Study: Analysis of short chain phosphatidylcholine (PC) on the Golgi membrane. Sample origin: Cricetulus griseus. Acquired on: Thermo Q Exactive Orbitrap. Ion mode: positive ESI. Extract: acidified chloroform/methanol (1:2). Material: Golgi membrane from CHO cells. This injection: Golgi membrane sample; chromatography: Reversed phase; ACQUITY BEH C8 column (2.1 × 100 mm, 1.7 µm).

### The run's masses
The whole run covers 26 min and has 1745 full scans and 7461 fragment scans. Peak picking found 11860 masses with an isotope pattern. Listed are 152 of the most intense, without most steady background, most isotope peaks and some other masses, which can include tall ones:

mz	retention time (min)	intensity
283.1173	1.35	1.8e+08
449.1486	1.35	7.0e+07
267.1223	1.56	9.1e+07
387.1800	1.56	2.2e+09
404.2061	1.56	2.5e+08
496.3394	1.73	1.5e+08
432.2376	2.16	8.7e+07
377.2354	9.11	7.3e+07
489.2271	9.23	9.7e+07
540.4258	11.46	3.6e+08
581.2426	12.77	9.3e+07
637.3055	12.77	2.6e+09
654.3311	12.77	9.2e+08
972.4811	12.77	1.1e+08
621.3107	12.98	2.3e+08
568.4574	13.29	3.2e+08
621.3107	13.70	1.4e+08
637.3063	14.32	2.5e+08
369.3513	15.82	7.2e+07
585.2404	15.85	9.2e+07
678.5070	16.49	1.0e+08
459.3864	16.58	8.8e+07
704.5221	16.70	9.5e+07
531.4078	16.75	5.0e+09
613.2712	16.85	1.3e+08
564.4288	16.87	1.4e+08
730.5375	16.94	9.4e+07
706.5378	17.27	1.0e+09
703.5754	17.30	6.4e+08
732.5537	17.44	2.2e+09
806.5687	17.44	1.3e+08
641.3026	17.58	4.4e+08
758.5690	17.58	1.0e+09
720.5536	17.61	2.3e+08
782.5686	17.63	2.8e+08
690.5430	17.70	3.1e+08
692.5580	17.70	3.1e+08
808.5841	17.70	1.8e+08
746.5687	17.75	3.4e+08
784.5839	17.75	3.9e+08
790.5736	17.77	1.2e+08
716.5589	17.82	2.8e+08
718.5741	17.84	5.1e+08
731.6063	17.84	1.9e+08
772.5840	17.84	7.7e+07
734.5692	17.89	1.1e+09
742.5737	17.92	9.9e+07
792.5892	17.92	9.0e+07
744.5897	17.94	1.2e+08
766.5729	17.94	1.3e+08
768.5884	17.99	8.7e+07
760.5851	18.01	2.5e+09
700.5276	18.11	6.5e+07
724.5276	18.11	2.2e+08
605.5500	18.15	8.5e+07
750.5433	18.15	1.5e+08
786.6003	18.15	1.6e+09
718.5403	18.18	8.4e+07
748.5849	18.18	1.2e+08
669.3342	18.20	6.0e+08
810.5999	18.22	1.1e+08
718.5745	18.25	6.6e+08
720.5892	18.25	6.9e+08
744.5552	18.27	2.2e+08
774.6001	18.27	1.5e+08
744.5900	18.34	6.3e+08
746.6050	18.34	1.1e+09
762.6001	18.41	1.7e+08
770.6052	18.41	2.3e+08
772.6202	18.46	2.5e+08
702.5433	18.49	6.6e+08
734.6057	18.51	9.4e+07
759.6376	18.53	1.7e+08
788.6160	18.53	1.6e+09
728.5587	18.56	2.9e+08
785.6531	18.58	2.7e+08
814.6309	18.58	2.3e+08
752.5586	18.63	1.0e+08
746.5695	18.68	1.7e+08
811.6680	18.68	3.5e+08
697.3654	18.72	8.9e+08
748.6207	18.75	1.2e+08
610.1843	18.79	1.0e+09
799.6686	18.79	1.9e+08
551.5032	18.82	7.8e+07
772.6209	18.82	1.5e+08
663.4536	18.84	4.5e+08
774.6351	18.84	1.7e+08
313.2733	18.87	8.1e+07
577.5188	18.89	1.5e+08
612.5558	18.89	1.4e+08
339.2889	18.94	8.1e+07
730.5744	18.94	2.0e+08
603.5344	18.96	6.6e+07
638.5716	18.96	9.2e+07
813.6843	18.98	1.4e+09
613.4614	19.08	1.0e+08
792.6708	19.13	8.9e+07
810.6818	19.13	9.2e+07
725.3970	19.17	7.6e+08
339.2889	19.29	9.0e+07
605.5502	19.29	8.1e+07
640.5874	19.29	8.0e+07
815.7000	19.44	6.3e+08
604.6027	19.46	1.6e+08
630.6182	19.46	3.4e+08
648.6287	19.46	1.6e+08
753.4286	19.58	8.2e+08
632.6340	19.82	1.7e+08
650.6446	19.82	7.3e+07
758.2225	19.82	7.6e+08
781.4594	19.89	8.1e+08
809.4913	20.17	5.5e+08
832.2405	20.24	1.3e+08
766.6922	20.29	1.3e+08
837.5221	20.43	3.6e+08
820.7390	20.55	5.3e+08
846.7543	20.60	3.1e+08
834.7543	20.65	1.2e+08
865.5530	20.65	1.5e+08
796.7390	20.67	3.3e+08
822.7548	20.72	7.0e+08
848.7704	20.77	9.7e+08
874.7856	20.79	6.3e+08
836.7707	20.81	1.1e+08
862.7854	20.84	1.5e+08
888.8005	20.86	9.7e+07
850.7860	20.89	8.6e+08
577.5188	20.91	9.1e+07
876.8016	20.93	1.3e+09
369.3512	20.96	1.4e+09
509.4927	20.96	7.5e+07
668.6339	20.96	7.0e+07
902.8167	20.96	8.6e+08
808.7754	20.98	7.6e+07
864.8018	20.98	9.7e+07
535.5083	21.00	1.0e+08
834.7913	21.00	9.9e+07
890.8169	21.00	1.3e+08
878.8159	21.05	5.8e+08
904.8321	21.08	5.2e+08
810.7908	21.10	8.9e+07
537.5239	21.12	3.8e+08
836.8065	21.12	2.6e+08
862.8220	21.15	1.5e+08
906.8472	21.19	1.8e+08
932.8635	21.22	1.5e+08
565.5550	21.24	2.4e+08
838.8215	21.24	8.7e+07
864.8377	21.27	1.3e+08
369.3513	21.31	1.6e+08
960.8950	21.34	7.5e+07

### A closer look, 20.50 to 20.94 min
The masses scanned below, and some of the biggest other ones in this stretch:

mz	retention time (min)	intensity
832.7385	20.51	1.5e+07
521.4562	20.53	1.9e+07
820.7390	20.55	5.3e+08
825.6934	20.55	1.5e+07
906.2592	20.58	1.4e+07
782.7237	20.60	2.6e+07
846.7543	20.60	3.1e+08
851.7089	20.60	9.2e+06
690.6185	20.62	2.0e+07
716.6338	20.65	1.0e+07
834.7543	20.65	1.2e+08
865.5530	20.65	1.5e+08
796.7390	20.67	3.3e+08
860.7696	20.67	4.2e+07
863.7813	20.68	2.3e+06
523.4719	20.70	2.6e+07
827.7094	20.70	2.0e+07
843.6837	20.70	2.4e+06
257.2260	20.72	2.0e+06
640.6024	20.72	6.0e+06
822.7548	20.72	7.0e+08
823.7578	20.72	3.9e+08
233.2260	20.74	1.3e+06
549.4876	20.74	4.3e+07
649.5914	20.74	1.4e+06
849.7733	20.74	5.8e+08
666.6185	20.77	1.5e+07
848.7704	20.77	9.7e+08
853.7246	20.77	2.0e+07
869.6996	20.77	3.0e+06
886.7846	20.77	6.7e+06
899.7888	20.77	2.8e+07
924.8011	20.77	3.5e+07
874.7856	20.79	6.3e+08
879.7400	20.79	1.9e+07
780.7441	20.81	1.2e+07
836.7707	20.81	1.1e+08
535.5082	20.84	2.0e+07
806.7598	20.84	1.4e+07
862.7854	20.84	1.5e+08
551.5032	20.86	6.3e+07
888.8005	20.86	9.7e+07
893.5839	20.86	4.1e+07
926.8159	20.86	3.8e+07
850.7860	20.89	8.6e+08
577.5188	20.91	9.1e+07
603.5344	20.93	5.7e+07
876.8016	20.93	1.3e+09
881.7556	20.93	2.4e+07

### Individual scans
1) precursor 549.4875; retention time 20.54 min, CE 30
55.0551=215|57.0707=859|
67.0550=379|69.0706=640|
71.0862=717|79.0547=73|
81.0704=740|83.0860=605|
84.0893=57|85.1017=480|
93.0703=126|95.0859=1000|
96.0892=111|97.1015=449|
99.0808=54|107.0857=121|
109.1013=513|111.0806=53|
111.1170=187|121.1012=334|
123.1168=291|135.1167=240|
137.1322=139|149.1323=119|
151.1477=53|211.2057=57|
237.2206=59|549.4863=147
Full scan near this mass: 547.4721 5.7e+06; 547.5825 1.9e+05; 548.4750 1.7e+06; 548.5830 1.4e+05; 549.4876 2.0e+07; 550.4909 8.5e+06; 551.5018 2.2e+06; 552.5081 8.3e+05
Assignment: Likely formula C35H66O5 ([M+H-H2O]+, ion C35H65O4+). Confidence 0.97. Likely class: Glycerolipids.
Peak formulas, by exact mass:
55.0551 C4H7+
57.0707 C4H9+
67.0550 C5H7+
69.0706 C5H9+
71.0862 C5H11+
79.0547 C6H7+
81.0704 C6H9+
83.0860 C6H11+
85.1017 C6H13+
93.0703 C7H9+
95.0859 C7H11+
97.1015 C7H13+
99.0808 C6H11O+
107.0857 C8H11+
109.1013 C8H13+
111.0806 C7H11O+
111.1170 C8H15+
121.1012 C9H13+
135.1167 C10H15+
137.1322 C10H17+
149.1323 C11H17+
151.1477 C11H19+
211.2057 C14H27O+
549.4863 C35H65O4+ precursor

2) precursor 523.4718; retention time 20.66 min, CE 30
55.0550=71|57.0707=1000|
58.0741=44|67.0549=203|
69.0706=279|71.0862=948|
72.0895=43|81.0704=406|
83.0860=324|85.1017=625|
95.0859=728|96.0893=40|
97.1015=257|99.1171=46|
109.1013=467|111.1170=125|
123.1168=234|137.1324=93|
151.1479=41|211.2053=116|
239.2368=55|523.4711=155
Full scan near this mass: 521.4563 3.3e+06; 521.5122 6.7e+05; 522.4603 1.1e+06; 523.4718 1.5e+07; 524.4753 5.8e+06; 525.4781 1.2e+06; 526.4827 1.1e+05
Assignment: Ion formula C33H63O4+; adduct and structure open. Confidence 1.00. Likely class: Glycerolipids.
Peak formulas, by exact mass:
55.0550 C4H7+
57.0707 C4H9+
67.0549 C5H7+
69.0706 C5H9+
71.0862 C5H11+
81.0704 C6H9+
83.0860 C6H11+
85.1017 C6H13+
95.0859 C7H11+
97.1015 C7H13+
99.1171 C7H15+
109.1013 C8H13+
111.1170 C8H15+
137.1324 C10H17+
151.1479 C11H19+
211.2053 C14H27O+
239.2368 C16H31O+
523.4711 C33H63O4+ precursor

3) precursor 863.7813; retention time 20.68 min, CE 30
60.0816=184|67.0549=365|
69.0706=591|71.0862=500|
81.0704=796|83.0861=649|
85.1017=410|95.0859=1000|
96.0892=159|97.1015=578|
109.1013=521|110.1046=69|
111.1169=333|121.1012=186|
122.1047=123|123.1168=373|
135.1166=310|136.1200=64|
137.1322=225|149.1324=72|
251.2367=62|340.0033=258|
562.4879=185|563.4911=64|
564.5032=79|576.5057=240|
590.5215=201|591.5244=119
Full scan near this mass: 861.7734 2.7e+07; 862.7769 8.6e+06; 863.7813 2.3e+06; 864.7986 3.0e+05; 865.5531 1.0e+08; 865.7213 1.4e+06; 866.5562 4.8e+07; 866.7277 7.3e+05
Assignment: Best ion formula, uncertain: C53H103N2O6+. Another ion of the same compound would help confirm this. Confidence 0.88.
Peak formulas, by exact mass:
60.0816 C3H10N+
67.0549 C5H7+
69.0706 C5H9+
71.0862 C5H11+
81.0704 C6H9+
83.0861 C6H11+
85.1017 C6H13+
95.0859 C7H11+
97.1015 C7H13+
109.1013 C8H13+
111.1169 C8H15+
121.1012 C9H13+
135.1166 C10H15+
137.1322 C10H17+
149.1324 C11H17+
251.2367 C17H31O+
591.5244 C37H69NO4+•

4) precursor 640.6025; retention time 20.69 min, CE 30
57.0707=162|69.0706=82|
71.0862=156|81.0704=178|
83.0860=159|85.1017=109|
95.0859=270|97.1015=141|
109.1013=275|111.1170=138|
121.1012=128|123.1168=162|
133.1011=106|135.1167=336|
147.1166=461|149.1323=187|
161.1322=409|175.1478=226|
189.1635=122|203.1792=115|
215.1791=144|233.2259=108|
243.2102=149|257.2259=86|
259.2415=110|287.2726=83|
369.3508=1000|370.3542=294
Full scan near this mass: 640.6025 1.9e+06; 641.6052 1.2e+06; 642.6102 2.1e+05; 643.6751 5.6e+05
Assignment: CE 16:1, C43H74O2, [M+NH4]+; cholesteryl ester by its class-specific fragments.
Peak formulas, by exact mass:
57.0707 C4H9+
69.0706 C5H9+
71.0862 C5H11+
81.0704 C6H9+
83.0860 C6H11+
85.1017 C6H13+
95.0859 C7H11+
97.1015 C7H13+
109.1013 C8H13+
111.1170 C8H15+
121.1012 C9H13+
133.1011 C10H13+
135.1167 C10H15+
147.1166 C11H15+
149.1323 C11H17+
161.1322 C12H17+
175.1478 C13H19+
189.1635 C14H21+
203.1792 C15H23+
215.1791 C16H23+
233.2259 C17H29+
243.2102 C18H27+
257.2259 C19H29+

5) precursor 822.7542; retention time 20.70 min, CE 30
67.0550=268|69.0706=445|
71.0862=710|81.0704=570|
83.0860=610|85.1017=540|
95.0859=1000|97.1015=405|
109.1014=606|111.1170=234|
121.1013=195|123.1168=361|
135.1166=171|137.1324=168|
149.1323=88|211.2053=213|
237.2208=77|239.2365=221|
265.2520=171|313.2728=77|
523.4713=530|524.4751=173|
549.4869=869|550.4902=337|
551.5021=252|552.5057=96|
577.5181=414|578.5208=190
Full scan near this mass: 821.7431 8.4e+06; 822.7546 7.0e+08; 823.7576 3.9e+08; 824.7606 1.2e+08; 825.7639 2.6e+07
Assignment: Lipid: TG 48:1 (C51H96O6, [M+NH4]+).
Peak formulas, by exact mass:
67.0550 C5H7+
69.0706 C5H9+
71.0862 C5H11+
81.0704 C6H9+
83.0860 C6H11+
85.1017 C6H13+
95.0859 C7H11+
97.1015 C7H13+
109.1014 C8H13+
111.1170 C8H15+
121.1013 C9H13+
135.1166 C10H15+
137.1324 C10H17+
149.1323 C11H17+
211.2053 C14H27O+
237.2208 C16H29O+
239.2365 C16H31O+
523.4713 C33H63O4+
549.4869 C35H65O4+
577.5181 C37H69O4+

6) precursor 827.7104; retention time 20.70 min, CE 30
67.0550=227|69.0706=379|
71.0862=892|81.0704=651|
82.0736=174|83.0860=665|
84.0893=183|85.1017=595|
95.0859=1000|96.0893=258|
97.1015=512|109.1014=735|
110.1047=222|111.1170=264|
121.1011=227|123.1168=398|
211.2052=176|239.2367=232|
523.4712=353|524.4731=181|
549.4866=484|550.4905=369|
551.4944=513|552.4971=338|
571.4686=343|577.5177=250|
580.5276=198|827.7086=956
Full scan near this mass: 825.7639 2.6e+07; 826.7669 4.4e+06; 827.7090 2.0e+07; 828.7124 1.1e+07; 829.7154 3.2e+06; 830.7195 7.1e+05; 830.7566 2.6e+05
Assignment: Comes out with scan 5, and the two masses fit one molecule, C51H96O6, as [M+NH4]+ there and [M+Na]+ here. So this ion is probably C51H96NaO6+.
Peak formulas, by exact mass:
67.0550 C5H7+
69.0706 C5H9+
71.0862 C5H11+
81.0704 C6H9+
83.0860 C6H11+
85.1017 C6H13+
95.0859 C7H11+
97.1015 C7H13+
109.1014 C8H13+
111.1170 C8H15+
121.1011 C9H13+
211.2052 C14H27O+
239.2367 C16H31O+
549.4866 C33H66NaO4+
571.4686 C35H64NaO4+
577.5177 C35H70NaO4+
827.7086 C51H96NaO6+ precursor

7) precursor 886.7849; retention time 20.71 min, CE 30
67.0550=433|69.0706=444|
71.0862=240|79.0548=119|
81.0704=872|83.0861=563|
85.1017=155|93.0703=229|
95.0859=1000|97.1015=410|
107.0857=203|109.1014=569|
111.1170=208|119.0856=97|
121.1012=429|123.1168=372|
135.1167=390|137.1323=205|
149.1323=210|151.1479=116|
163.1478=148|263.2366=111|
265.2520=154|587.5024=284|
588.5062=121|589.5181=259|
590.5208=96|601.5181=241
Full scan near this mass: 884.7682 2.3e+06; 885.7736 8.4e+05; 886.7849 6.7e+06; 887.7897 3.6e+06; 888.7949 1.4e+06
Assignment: [M+NH4]+ of TG 53:4, C56H100O6 (rule-based lipid annotation).
Peak formulas, by exact mass:
67.0550 C5H7+
69.0706 C5H9+
71.0862 C5H11+
79.0548 C6H7+
81.0704 C6H9+
83.0861 C6H11+
85.1017 C6H13+
93.0703 C7H9+
95.0859 C7H11+
97.1015 C7H13+
107.0857 C8H11+
109.1014 C8H13+
111.1170 C8H15+
119.0856 C9H11+
121.1012 C9H13+
135.1167 C10H15+
137.1323 C10H17+
149.1323 C11H17+
151.1479 C11H19+
163.1478 C12H19+
263.2366 C18H31O+
587.5024 C38H67O4+
589.5181 C38H69O4+
601.5181 C39H69O4+

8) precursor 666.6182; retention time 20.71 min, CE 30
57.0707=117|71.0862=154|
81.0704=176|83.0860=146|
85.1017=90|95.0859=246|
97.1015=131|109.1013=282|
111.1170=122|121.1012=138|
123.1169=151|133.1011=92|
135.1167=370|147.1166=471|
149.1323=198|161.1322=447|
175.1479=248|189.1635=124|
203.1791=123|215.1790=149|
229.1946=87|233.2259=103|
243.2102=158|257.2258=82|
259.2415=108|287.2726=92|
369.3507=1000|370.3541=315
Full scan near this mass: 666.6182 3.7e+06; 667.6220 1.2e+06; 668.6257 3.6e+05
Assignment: [M+NH4]+ of CE 18:2, C45H76O2 (rule-based lipid annotation).
Peak formulas, by exact mass:
57.0707 C4H9+
71.0862 C5H11+
81.0704 C6H9+
83.0860 C6H11+
85.1017 C6H13+
95.0859 C7H11+
97.1015 C7H13+
109.1013 C8H13+
111.1170 C8H15+
121.1012 C9H13+
133.1011 C10H13+
135.1167 C10H15+
147.1166 C11H15+
149.1323 C11H17+
161.1322 C12H17+
175.1479 C13H19+
189.1635 C14H21+
203.1791 C15H23+
215.1790 C16H23+
229.1946 C17H25+
233.2259 C17H29+
243.2102 C18H27+

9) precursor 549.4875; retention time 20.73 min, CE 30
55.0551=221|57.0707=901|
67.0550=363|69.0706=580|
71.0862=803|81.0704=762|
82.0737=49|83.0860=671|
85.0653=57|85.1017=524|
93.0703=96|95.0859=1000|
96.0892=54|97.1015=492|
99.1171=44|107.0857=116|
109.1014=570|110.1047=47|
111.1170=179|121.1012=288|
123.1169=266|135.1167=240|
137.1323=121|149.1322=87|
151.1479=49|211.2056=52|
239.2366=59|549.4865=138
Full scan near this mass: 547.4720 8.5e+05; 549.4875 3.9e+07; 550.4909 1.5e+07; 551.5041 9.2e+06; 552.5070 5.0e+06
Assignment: Comes out with scan 5, which has this ion among its fragments, so it may be a piece broken off in the ion source. From this scan alone: Ion formula C35H65O4+; adduct and structure open. Confidence 1.00. Likely class: Glycerolipids.
Peak formulas, by exact mass:
55.0551 C4H7+
57.0707 C4H9+
67.0550 C5H7+
69.0706 C5H9+
71.0862 C5H11+
81.0704 C6H9+
83.0860 C6H11+
85.0653 C5H9O+
85.1017 C6H13+
93.0703 C7H9+
95.0859 C7H11+
97.1015 C7H13+
99.1171 C7H15+
107.0857 C8H11+
109.1014 C8H13+
111.1170 C8H15+
121.1012 C9H13+
135.1167 C10H15+
137.1323 C10H17+
149.1322 C11H17+
151.1479 C11H19+
211.2056 C14H27O+
239.2366 C16H31O+
549.4865 C35H65O4+ precursor

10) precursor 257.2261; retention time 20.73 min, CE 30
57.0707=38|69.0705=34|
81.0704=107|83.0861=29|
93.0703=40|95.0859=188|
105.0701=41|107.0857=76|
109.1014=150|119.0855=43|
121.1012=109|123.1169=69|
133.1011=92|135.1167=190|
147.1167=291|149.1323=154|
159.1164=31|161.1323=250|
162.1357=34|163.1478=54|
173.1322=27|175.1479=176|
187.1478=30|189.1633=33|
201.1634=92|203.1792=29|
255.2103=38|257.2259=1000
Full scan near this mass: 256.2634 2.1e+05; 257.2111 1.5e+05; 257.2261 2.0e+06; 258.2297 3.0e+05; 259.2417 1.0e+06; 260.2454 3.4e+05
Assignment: Ion formula C19H29+; adduct and structure open. Confidence 1.00. Likely class: Steroids and steroid derivatives.
Possible structures (probability):
0.17 Androstane-3,17-diol, CC12CCC3C(CCC4CC(O)CCC43C)C1CCC2O as [M+H-2H2O]+
0.09 CC12CCCC1C1CC=C3CC(O)CCC3(C)C1CC2 as [M+H-H2O]+
0.09 CC12CCCC=C1CCC1C2CCC2(C)C(O)CCC12 as [M+H-H2O]+
0.65 something else
Peak formulas, by exact mass:
57.0707 C4H9+
69.0705 C5H9+
81.0704 C6H9+
83.0861 C6H11+
93.0703 C7H9+
95.0859 C7H11+
105.0701 C8H9+
107.0857 C8H11+
109.1014 C8H13+
119.0855 C9H11+
121.1012 C9H13+
133.1011 C10H13+
135.1167 C10H15+
147.1167 C11H15+
149.1323 C11H17+
159.1164 C12H15+ loss of C7H14
161.1323 C12H17+ loss of C7H12
163.1478 C12H19+ loss of C7H10
173.1322 C13H17+ loss of C6H12
175.1479 C13H19+ loss of C6H10
187.1478 C14H19+ loss of C5H10
189.1633 C14H21+ loss of C5H8
201.1634 C15H21+ loss of C4H8
203.1792 C15H23+ loss of C4H6
257.2259 C19H29+ precursor

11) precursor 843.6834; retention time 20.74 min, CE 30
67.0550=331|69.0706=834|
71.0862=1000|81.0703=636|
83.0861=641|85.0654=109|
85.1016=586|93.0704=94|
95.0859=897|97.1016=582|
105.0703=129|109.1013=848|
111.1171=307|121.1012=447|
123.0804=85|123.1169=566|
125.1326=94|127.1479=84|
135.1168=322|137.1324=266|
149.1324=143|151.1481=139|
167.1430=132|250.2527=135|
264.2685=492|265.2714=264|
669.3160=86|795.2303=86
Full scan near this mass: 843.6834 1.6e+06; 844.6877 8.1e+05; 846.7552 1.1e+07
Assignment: Comes out with scan 5, and the two masses fit one molecule, C51H96O6, as [M+NH4]+ there and [M+K]+ here. That would make the ion C51H96KO6+.
Peak formulas, by exact mass:
67.0550 C5H7+
69.0706 C5H9+
71.0862 C5H11+
81.0703 C6H9+
83.0861 C6H11+
85.0654 C5H9O+
85.1016 C6H13+
93.0704 C7H9+
95.0859 C7H11+
97.1016 C7H13+
105.0703 C8H9+
109.1013 C8H13+
111.1171 C8H15+
121.1012 C9H13+
123.0804 C8H11O+
125.1326 C9H17+
127.1479 C9H19+
135.1168 C10H15+
137.1324 C10H17+
149.1324 C11H17+
151.1481 C11H19+
167.1430 C11H19O+

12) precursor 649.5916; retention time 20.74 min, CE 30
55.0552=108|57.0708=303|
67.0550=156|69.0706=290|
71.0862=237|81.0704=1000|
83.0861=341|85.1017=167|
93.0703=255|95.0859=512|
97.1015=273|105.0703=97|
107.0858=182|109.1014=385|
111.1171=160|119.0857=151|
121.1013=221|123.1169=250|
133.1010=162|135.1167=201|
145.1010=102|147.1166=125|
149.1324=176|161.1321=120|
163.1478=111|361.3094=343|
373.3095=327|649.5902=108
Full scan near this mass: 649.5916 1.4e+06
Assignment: Appears at about the same time as scan 8, and together they fit one molecule, C45H76O2, as [M+NH4]+ there and [M+H]+ here. That would make the ion C45H77O2+.
Peak formulas, by exact mass:
55.0552 C4H7+
57.0708 C4H9+
67.0550 C5H7+
69.0706 C5H9+
71.0862 C5H11+
81.0704 C6H9+
83.0861 C6H11+
85.1017 C6H13+
93.0703 C7H9+
95.0859 C7H11+
97.1015 C7H13+
105.0703 C8H9+
107.0858 C8H11+
109.1014 C8H13+
111.1171 C8H15+
119.0857 C9H11+
121.1013 C9H13+
133.1010 C10H13+
135.1167 C10H15+
145.1010 C11H13+
147.1166 C11H15+
149.1324 C11H17+
161.1321 C12H17+
163.1478 C12H19+
361.3094 C24H41O2+
373.3095 C25H41O2+
649.5902 C45H77O2+ precursor

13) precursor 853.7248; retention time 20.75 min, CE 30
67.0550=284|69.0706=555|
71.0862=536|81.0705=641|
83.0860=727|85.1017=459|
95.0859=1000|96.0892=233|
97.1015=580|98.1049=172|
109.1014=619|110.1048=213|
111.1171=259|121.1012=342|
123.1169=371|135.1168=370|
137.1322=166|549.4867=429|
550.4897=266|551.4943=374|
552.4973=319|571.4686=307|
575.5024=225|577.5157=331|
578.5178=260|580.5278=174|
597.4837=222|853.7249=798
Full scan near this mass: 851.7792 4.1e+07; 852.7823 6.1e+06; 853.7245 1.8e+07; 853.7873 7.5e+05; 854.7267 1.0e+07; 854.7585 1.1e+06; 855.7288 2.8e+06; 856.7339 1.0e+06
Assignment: Best ion formula, uncertain: C53H98NaO6+.
Peak formulas, by exact mass:
67.0550 C5H7+
69.0706 C5H9+
71.0862 C5H11+
81.0705 C6H9+
83.0860 C6H11+
85.1017 C6H13+
95.0859 C7H11+
97.1015 C7H13+
109.1014 C8H13+
111.1171 C8H15+
121.1012 C9H13+
135.1168 C10H15+
137.1322 C10H17+
571.4686 C35H64NaO4+
577.5157 C35H70NaO4+
853.7249 C53H98NaO6+ precursor

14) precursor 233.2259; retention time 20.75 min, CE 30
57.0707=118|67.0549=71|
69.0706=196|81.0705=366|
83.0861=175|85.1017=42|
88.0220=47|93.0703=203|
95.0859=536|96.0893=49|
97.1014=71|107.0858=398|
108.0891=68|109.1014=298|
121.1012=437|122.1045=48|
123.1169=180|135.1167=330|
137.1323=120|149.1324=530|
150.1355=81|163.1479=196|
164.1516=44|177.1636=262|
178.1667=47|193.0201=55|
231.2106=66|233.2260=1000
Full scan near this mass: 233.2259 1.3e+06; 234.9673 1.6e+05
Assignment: Elutes with scan 4, whose fragments include this mass, so it may be a piece formed before the scan. From this scan alone: Ion formula C17H29+; adduct and structure open. Confidence 1.00.
Possible structures for C17H30O [M+H-H2O]+ (probability):
0.11 heptadeca-7,9,12-trien-6-ol, CCCCC=CCC=CC=CC(O)CCCCC
0.04 C=CCCCCCC(O)C=CC=CCCCCC (in silico)
0.85 something else
Peak formulas, by exact mass:
57.0707 C4H9+
67.0549 C5H7+
69.0706 C5H9+
81.0705 C6H9+
83.0861 C6H11+
85.1017 C6H13+
93.0703 C7H9+
95.0859 C7H11+
97.1014 C7H13+
107.0858 C8H11+
109.1014 C8H13+
121.1012 C9H13+
135.1167 C10H15+ loss of C7H14
137.1323 C10H17+ loss of C7H12
149.1324 C11H17+ loss of C6H12
163.1479 C12H19+ loss of C5H10
177.1636 C13H21+ loss of C4H8
233.2260 C17H29+ precursor

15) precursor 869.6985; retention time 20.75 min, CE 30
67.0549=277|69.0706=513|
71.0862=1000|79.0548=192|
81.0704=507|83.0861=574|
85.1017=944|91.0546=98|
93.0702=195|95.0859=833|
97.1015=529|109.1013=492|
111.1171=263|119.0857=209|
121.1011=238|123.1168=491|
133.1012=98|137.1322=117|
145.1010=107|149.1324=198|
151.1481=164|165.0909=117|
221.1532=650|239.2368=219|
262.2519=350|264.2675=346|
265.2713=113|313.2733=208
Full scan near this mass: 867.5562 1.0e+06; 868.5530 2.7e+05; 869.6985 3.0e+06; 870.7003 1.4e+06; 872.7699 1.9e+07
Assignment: Comes out with scan 13, and together they fit one molecule, C53H98O6, as [M+Na]+ there and [M+K]+ here. That would make the ion C53H98KO6+.
Peak formulas, by exact mass:
67.0549 C5H7+
69.0706 C5H9+
71.0862 C5H11+
79.0548 C6H7+
81.0704 C6H9+
83.0861 C6H11+
85.1017 C6H13+
91.0546 C7H7+
93.0702 C7H9+
95.0859 C7H11+
97.1015 C7H13+
109.1013 C8H13+
111.1171 C8H15+
119.0857 C9H11+
121.1011 C9H13+
133.1012 C10H13+
137.1322 C10H17+
145.1010 C11H13+
149.1324 C11H17+
151.1481 C11H19+
165.0909 C10H13O2+
221.1532 C14H21O2+
239.2368 C16H31O+
313.2733 C19H37O3+

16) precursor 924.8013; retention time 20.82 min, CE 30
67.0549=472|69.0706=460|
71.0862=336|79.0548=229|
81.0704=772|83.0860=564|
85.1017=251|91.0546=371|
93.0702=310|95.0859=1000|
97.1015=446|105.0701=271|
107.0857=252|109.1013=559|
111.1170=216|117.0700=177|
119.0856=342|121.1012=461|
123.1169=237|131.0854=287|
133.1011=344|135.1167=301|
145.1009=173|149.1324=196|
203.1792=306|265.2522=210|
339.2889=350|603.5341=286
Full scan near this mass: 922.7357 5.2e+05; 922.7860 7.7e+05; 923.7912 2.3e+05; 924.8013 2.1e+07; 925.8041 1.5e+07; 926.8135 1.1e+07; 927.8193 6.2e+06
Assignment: Best ion formula, uncertain: C59H106NO6+.
Peak formulas, by exact mass:
67.0549 C5H7+
69.0706 C5H9+
71.0862 C5H11+
79.0548 C6H7+
81.0704 C6H9+
83.0860 C6H11+
85.1017 C6H13+
91.0546 C7H7+
93.0702 C7H9+
95.0859 C7H11+
97.1015 C7H13+
105.0701 C8H9+
107.0857 C8H11+
109.1013 C8H13+
111.1170 C8H15+
117.0700 C9H9+
119.0856 C9H11+
121.1012 C9H13+
131.0854 C10H11+
133.1011 C10H13+
135.1167 C10H15+
145.1009 C11H13+
149.1324 C11H17+
203.1792 C15H23+
265.2522 C18H33O+
339.2889 C21H39O3+
603.5341 C39H71O4+

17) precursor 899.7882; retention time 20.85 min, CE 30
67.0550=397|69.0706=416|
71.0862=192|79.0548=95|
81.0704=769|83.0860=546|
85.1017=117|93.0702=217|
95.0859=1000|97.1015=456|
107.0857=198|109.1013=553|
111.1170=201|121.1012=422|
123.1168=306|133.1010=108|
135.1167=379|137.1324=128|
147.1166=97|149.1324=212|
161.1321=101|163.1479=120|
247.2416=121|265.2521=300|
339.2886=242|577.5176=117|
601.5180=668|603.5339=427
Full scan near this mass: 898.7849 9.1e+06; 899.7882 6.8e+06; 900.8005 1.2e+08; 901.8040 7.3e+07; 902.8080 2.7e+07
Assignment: Best ion formula, uncertain: C57H104NO6+.

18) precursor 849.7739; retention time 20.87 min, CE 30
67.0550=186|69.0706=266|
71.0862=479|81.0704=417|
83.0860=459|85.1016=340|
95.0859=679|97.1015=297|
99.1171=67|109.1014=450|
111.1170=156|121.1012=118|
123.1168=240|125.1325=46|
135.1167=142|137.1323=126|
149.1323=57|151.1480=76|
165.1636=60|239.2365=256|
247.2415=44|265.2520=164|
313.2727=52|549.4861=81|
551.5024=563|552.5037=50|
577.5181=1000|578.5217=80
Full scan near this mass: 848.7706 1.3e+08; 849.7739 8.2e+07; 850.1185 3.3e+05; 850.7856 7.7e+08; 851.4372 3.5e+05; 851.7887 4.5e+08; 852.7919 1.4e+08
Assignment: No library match. Formula: undetermined. Small ions: 165.1636 C12H21+, 151.1480 C11H19+, 149.1323 C11H17+, 137.1323 C10H17+, 135.1167 C10H15+, 121.1012 C9H13+, 111.1170 C8H15+, 109.1014 C8H13+, 99.1171 C7H15+, 97.1015 C7H13+, 95.0859 C7H11+, 85.1016 C6H13+, 83.0860 C6H11+, 81.0704 C6H9+, 71.0862 C5H11+, 69.0706 C5H9+, 67.0550 C5H7+.

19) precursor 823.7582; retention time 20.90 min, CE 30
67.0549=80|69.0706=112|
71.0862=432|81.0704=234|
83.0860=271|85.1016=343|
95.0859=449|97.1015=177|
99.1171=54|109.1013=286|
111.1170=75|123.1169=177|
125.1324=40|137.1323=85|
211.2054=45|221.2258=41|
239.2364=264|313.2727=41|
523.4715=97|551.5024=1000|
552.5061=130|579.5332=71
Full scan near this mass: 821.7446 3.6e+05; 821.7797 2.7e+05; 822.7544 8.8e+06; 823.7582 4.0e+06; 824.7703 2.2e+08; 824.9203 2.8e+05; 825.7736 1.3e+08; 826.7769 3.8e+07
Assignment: Best ion formula, uncertain: C51H100NO6+.

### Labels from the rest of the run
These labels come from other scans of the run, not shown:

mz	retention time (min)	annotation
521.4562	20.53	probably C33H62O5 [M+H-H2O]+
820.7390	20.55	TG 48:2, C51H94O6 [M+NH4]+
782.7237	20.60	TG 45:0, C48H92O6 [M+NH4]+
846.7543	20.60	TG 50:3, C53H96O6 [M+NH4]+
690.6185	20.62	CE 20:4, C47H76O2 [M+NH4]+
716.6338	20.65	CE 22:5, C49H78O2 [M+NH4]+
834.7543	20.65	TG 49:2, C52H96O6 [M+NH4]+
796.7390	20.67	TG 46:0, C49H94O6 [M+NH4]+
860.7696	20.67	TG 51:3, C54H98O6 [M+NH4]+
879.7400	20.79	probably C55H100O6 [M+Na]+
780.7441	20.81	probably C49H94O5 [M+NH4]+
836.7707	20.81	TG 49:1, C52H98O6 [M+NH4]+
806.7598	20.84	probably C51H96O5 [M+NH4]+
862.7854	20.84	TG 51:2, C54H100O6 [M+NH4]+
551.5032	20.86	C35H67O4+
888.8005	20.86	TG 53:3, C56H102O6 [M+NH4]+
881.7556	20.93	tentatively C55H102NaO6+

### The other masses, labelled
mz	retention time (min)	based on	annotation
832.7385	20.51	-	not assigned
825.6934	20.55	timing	probably [M+Na]+ of the molecule that gives 820.7390 (TG 48:2)
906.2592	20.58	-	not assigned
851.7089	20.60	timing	probably [M+Na]+ of the molecule that gives 846.7543 (TG 50:3)
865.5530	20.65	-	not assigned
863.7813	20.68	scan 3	tentatively C53H103N2O6+
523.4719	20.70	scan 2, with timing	C33H63O4+, probably an in-source fragment of the molecule that gives 822.7548 (TG 48:1)
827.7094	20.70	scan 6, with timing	probably [M+Na]+ of the molecule that gives 822.7548 (TG 48:1)
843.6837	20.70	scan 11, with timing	probably [M+K]+ of the molecule that gives 822.7548 (TG 48:1)
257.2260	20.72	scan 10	C19H29+
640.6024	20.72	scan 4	CE 16:1, C43H74O2 [M+NH4]+
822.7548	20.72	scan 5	TG 48:1, C51H96O6 [M+NH4]+
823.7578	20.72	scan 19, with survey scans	probably an isotope peak of 822.7548
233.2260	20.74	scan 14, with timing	C17H29+, probably an in-source fragment of the molecule that gives 666.6185 (CE 18:2)
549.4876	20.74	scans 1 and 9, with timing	C35H65O4+, probably an in-source fragment of the molecule that gives 822.7548 (TG 48:1)
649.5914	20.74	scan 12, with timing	probably [M+H]+ of the molecule that gives 666.6185 (CE 18:2)
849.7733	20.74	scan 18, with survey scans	probably an isotope peak of 848.7704
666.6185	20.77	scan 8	CE 18:2, C45H76O2 [M+NH4]+
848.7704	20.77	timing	probably [M+NH4]+ of the molecule that gives 853.7246 (tentatively C53H98O6)
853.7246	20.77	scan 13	tentatively C53H98NaO6+, which with 848.7704 and 869.6996 fits [M+Na]+ of C53H98O6
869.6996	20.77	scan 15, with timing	probably [M+K]+ of the molecule that gives 853.7246 (tentatively C53H98O6)
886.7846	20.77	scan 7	TG 53:4, C56H100O6 [M+NH4]+
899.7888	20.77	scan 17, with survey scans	probably an isotope peak of 898.7852
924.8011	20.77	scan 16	tentatively C59H106NO6+
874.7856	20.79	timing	probably [M+NH4]+ of the molecule that gives 879.7400 (C55H100O6)
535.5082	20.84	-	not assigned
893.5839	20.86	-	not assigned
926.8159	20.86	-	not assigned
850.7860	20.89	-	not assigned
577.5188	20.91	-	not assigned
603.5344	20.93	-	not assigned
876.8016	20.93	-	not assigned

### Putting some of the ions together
- At 20.55 min, 2 masses probably come from one molecule, TG 48:2 (C51H94O6): 820.7390 [M+NH4]+ and 825.6934 [M+Na]+.
- At 20.60 min, 2 masses probably come from one molecule, TG 50:3 (C53H96O6): 846.7543 [M+NH4]+ and 851.7089 [M+Na]+.
- At 20.72 min, 5 masses probably come from one molecule, TG 48:1 (C51H96O6): 822.7548 [M+NH4]+, 827.7094 [M+Na]+, 843.6837 [M+K]+, 523.4719 fragment and 549.4876 fragment.
- At 20.77 min, 3 masses probably come from one molecule, CE 18:2 (C45H76O2): 666.6185 [M+NH4]+, 649.5914 [M+H]+ and 233.2260 fragment.
- At 20.77 min, 3 masses probably come from one molecule, C53H98O6: 853.7246 [M+Na]+, 848.7704 [M+NH4]+ and 869.6996 [M+K]+.
- At 20.79 min, 2 masses probably come from one molecule, C55H100O6: 879.7400 [M+Na]+ and 874.7856 [M+NH4]+.